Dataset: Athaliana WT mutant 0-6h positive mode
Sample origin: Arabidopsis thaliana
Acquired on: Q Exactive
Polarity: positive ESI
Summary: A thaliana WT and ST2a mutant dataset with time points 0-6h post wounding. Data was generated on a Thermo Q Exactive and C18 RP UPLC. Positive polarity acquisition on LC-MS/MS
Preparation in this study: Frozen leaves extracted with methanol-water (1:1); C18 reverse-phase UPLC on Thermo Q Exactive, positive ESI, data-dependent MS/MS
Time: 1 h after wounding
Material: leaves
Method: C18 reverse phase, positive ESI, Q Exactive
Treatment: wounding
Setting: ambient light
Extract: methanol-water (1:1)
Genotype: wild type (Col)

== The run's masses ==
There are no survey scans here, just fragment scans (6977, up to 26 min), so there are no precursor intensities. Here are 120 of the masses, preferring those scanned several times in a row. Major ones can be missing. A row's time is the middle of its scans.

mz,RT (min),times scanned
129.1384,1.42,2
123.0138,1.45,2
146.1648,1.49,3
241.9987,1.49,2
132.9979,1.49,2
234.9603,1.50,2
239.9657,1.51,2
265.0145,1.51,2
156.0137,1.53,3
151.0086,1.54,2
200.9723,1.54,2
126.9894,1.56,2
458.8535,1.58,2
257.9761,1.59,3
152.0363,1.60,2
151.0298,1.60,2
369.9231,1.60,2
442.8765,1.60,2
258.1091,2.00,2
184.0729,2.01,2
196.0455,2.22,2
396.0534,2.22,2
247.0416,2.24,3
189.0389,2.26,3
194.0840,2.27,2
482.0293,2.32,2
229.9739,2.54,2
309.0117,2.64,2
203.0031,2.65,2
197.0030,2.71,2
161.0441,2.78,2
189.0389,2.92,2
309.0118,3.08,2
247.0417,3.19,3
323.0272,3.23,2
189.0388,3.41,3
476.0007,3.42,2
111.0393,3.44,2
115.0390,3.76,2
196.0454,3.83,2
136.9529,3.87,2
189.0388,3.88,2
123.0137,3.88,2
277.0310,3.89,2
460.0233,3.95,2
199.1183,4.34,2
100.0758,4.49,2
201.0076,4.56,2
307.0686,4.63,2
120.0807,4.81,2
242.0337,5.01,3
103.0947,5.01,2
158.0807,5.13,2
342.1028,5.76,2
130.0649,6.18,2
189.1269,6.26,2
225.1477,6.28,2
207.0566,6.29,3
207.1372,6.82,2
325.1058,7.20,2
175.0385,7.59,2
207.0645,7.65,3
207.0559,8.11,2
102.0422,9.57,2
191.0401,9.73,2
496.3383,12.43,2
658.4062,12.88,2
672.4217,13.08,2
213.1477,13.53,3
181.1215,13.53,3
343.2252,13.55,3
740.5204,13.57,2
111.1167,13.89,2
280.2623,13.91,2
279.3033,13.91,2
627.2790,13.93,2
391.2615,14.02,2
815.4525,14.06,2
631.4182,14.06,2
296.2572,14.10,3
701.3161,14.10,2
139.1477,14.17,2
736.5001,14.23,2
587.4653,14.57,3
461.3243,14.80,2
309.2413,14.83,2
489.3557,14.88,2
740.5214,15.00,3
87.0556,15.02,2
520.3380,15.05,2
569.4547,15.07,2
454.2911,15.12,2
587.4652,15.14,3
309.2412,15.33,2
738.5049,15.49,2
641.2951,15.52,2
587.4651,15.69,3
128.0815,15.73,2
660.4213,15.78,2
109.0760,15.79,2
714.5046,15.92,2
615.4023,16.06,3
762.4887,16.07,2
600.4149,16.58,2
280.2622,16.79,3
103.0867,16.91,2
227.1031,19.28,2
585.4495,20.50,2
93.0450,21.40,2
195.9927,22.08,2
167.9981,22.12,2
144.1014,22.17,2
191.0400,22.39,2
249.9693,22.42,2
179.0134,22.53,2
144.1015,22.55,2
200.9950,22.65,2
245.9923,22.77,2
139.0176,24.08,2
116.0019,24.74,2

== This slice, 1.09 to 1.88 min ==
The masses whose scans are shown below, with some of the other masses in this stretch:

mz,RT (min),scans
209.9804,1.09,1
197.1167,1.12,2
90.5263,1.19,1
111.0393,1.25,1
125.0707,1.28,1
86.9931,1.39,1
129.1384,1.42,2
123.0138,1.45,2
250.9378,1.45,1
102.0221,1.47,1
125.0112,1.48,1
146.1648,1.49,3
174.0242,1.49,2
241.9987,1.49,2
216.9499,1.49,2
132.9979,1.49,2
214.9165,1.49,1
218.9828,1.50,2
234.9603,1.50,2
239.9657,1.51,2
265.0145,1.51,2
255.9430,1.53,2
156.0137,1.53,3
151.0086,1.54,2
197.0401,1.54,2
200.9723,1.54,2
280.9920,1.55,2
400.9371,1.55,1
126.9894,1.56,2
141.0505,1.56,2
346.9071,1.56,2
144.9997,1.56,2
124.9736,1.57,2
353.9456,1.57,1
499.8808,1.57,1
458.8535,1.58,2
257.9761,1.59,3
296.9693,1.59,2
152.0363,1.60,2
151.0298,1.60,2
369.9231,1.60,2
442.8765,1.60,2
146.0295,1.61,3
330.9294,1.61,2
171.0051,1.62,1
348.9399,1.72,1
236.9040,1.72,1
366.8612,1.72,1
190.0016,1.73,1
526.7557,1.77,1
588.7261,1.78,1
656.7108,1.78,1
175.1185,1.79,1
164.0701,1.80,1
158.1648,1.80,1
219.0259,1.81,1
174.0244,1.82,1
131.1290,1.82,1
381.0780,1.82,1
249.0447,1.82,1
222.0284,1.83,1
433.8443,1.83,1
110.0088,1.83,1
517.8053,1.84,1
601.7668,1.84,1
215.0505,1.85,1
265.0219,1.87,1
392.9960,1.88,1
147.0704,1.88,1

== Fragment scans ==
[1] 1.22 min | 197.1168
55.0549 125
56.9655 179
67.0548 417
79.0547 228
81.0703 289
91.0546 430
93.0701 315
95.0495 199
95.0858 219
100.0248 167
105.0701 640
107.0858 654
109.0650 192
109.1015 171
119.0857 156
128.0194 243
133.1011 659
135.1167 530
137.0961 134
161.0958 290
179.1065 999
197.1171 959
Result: C11H16O3, [M+H]+: Loliolide or an isomer (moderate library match). CC1(C)CC(O)CC2(C)OC(=O)C=C12.
Assigned peaks:
- 79.0547: C6H7+ (loss of C5H10O3)
- 81.0703: C6H9+ (loss of C5H8O3)
- 91.0546: C7H7+ (loss of C4H10O3)
- 93.0701: C7H9+ (loss of C4H8O3)
- 95.0495: C6H7O+ (loss of C5H10O2)
- 95.0858: C7H11+ (loss of C4H6O3)
- 105.0701: C8H9+ (loss of C3H8O3)
- 107.0858: C8H11+ (loss of C3H6O3)
- 109.0650: C7H9O+ (loss of C4H8O2)
- 109.1015: C8H13+ (loss of C3H4O3)
- 119.0857: C9H11+ (loss of C2H6O3)
- 133.1011: C10H13+ (loss of CH2O2 + H2O)
- 135.1167: C10H15+ (loss of CH2O3)
- 137.0961: C9H13O+ (loss of C2H4O2)
- 161.0958: C11H13O+ (loss of 2 H2O)
- 179.1065: C11H15O2+ (loss of H2O)
- 197.1171: precursor

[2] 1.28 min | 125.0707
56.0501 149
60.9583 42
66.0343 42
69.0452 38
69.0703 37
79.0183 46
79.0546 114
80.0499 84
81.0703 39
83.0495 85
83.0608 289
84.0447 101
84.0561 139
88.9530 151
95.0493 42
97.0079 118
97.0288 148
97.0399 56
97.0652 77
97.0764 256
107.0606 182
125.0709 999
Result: Ion formula C6H9N2O+; adduct and structure open.
Assigned peaks:
- 56.0501: C3H6N+ (loss of C3H3NO)
- 66.0343: C4H4N+ (loss of C2H5NO)
- 69.0452: C3H5N2+ (loss of C3H4O)
- 69.0703: C5H9+ (loss of CN2O)
- 79.0183: C5H3O+ (loss of CH6N2)
- 80.0499: C5H6N+ (loss of CH3NO)
- 83.0495: C5H7O+ (loss of CH2N2)
- 83.0608: C4H7N2+ (loss of C2H2O)
- 84.0447: C4H6NO+ (loss of C2H3N)
- 97.0399: C4H5N2O+ (loss of C2H4)
- 97.0764: C5H9N2+ (loss of CO)
- 107.0606: C6H7N2+ (loss of H2O)
- 125.0709: precursor

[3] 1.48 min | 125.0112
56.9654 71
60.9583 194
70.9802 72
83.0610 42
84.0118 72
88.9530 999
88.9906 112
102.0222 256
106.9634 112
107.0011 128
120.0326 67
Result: Mass differences fit H2O to 107.0011, 2 H2O to 88.9906.

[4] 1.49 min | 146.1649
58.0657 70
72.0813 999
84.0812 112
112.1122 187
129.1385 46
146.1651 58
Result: [M+H]+ of spermidine (C7H19N3); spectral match. C(CN)CNCCCCN.
Assigned peaks:
- 58.0657: C3H8N+ (loss of C4H12N2)
- 72.0813: C4H10N+ (loss of C3H10N2)
- 129.1385: C7H17N2+ (loss of NH3)
- 146.1651: precursor

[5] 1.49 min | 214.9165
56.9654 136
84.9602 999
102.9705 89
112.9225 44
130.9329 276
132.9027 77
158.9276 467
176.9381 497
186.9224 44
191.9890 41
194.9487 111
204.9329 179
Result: Reads as inorganic or metal-containing ion.

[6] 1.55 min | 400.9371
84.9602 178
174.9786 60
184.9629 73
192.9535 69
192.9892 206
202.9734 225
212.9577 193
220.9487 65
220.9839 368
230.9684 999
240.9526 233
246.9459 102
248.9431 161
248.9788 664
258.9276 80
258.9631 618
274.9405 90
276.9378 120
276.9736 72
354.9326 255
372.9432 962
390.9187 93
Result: Reads as inorganic or metal-containing ion.

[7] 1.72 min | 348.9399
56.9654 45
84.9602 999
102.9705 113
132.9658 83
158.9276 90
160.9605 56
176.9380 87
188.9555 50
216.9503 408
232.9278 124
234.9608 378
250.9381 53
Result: Reads as inorganic or metal-containing ion.

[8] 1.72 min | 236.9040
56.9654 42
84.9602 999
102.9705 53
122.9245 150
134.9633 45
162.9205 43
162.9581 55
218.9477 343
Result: Reads as inorganic or metal-containing ion.

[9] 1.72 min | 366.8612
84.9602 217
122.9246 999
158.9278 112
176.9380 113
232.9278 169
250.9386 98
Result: Reads as inorganic or metal-containing ion.

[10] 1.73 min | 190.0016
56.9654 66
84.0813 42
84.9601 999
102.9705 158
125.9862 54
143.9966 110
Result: Reads as inorganic or metal-containing ion.

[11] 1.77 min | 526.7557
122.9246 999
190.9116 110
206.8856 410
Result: Reads as inorganic or metal-containing ion.

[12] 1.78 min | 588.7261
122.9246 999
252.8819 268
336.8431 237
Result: Reads as inorganic or metal-containing ion.

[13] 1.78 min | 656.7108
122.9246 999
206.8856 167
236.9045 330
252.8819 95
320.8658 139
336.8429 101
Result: Reads as inorganic or metal-containing ion.

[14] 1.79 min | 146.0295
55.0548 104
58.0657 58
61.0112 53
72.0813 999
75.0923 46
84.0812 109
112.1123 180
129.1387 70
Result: By mass alone: 58.0657 C3H8N+, 55.0548 C4H7+.

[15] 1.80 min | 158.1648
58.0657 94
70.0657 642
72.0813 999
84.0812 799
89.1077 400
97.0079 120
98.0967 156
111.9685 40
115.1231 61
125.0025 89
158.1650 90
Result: Ion C8H20N3+, likely [M+H]+ of C8H19N3; structure open.
Assigned peaks:
- 58.0657: C3H8N+ (loss of C5H12N2)
- 70.0657: C4H8N+ (loss of C4H12N2)
- 72.0813: C4H10N+ (loss of C4H10N2)
- 84.0812: C5H10N+ (loss of C3H10N2)
- 89.1077: C4H13N2+ (loss of C4H7N)
- 98.0967: C6H12N+ (loss of C2H8N2)
- 115.1231: C6H15N2+ (loss of C2H5N)
- 158.1650: precursor
Candidates for C8H19N3 [M+H]+, with the chance of each:
- NCC=CCNCCCCN (in silico): 15%
- CNCCCNCC=CCN (in silico): 3%
- not listed: 82%

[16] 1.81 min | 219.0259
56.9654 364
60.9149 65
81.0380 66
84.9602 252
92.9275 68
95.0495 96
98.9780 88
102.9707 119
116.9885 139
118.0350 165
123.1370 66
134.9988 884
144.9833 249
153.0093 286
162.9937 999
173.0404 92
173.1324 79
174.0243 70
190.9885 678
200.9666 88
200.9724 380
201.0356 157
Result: By mass alone: 95.0495 C6H7O+.

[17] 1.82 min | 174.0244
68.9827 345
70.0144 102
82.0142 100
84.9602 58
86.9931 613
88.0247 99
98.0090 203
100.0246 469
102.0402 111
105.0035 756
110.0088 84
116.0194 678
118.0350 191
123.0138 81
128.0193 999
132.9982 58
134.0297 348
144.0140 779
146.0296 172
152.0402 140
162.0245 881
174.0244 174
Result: Probably not a sample metabolite as such: magnesium adduct ion, MgC4H8NO5+. A better scan would help confirm this.

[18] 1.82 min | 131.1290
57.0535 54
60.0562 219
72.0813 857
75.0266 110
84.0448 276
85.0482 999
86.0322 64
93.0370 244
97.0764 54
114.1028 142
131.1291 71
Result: Ion formula C5H15N4+; adduct and structure open. A better scan would help confirm this. Much of the strong signal is not assigned to this ion.

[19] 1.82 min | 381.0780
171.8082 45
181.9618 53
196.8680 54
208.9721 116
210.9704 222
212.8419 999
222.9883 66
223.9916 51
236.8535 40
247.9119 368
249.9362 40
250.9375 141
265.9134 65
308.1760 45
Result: Reads as inorganic or metal-containing ion.

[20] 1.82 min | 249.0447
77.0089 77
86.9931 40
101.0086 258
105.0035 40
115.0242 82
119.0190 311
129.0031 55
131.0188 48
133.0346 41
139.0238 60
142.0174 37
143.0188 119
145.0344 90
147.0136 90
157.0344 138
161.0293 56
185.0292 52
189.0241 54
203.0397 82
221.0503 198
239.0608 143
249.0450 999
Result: Mass differences fit CO to 221.0503, CH2O2 to 203.0397, C2H4O2 to 189.0241, CH2O2 + H2O to 185.0292.

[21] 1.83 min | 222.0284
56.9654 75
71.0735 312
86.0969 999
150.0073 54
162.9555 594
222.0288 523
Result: [M+K]+ of C5H14NO4P; best candidate, uncertain: Phosphocholine, C[N+](C)(C)CCOP(=O)([O-])O.
Assigned peaks:
- 86.0969: C5H12N+ (loss of H2KO4P)
- 162.9555: C2H5KO4P+ (loss of C3H9N)
- 222.0288: precursor
Candidates for C5H14NO4P [M+K]+, with the chance of each:
- Phosphocholine, C[N+](C)(C)CCOP(=O)([O-])O: 56%
- not listed: 44%

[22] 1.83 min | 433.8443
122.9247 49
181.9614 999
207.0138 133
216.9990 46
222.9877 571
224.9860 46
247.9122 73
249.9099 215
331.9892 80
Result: Reads as inorganic or metal-containing ion.

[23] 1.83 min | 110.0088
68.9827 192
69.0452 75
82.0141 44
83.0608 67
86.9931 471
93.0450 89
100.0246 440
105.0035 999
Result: Probably not a sample metabolite as such: magnesium adduct ion, MgC3H4NO2+.

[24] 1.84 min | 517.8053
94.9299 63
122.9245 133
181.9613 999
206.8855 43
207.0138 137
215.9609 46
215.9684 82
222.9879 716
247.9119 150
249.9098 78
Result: Reads as inorganic or metal-containing ion.

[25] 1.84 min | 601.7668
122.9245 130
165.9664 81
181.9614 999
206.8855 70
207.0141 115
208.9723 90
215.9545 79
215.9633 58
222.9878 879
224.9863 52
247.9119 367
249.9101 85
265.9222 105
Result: Reads as inorganic or metal-containing ion.

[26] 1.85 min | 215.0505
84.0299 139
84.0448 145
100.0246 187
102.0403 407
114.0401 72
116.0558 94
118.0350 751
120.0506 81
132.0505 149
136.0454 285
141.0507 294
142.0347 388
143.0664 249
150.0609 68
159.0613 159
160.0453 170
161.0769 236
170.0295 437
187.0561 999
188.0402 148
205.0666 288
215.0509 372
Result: Mass differences fit HCN to 188.0402, CO to 187.0561, CH3NO to 170.0295, C2H2O3 to 141.0507. By mass alone: 84.0448 C4H6NO+.

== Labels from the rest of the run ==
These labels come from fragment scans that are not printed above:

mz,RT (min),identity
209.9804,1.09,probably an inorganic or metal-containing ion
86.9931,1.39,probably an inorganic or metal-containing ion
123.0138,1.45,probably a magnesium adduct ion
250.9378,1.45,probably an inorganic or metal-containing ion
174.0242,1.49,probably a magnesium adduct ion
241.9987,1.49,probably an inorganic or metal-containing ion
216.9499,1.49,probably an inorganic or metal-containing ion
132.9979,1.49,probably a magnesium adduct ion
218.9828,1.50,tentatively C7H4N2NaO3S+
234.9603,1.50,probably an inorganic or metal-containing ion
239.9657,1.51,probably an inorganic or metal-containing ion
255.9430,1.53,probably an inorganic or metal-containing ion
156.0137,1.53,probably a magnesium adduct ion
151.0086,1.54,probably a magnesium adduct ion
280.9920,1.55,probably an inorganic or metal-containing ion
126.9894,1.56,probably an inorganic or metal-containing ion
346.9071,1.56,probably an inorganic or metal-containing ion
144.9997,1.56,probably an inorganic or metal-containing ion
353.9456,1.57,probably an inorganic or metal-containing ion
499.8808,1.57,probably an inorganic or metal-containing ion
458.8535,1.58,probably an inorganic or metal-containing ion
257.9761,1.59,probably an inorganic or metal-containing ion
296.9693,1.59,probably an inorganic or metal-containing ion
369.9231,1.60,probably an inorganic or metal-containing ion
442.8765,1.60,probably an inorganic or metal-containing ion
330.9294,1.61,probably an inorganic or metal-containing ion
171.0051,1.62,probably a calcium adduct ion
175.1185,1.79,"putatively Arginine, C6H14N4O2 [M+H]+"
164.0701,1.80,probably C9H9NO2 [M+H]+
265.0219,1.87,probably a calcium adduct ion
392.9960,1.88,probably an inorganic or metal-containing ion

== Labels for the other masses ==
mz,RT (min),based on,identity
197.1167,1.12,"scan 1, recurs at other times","tentatively Loliolide or an isomer, C11H16O3 [M+H]+ (perhaps background, or a peak's tail)"
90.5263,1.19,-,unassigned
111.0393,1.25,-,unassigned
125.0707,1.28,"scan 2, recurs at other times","C6H9N2O+ (perhaps background, or a peak's tail)"
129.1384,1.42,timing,probably [M+H-NH3]+ of the molecule that gives 146.1648 (putatively spermidine)
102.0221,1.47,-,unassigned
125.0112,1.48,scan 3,unassigned
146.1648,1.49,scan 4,"putatively spermidine, C7H19N3 [M+H]+"
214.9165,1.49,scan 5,probably an inorganic or metal-containing ion
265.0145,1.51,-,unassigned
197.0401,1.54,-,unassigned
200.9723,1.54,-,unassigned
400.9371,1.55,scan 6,probably an inorganic or metal-containing ion
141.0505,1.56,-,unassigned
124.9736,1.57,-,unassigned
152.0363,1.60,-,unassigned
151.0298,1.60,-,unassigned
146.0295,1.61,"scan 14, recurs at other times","unassigned (perhaps background, or a peak's tail)"
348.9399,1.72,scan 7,probably an inorganic or metal-containing ion
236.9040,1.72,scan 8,probably an inorganic or metal-containing ion
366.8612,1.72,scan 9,probably an inorganic or metal-containing ion
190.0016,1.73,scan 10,probably an inorganic or metal-containing ion
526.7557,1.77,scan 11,probably an inorganic or metal-containing ion
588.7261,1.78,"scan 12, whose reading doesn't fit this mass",unassigned
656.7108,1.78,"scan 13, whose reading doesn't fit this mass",unassigned
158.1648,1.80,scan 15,probably C8H19N3 [M+H]+
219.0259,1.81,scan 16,unassigned
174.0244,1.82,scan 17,probably a magnesium adduct ion
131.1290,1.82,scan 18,probably C5H15N4+ (the spectrum may be mixed)
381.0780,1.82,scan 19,probably an inorganic or metal-containing ion
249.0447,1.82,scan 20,unassigned
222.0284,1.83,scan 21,"tentatively Phosphocholine, C5H14NO4P [M+K]+"
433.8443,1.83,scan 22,probably an inorganic or metal-containing ion
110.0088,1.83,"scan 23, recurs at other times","probably a magnesium adduct ion (perhaps background, or a peak's tail)"
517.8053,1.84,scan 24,probably an inorganic or metal-containing ion
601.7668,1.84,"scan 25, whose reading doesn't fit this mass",unassigned
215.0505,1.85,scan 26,unassigned
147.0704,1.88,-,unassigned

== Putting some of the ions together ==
- At 1.49 min, 2 masses probably come from one molecule, putatively spermidine (C7H19N3): 146.1648 [M+H]+ and 129.1384 [M+H-NH3]+.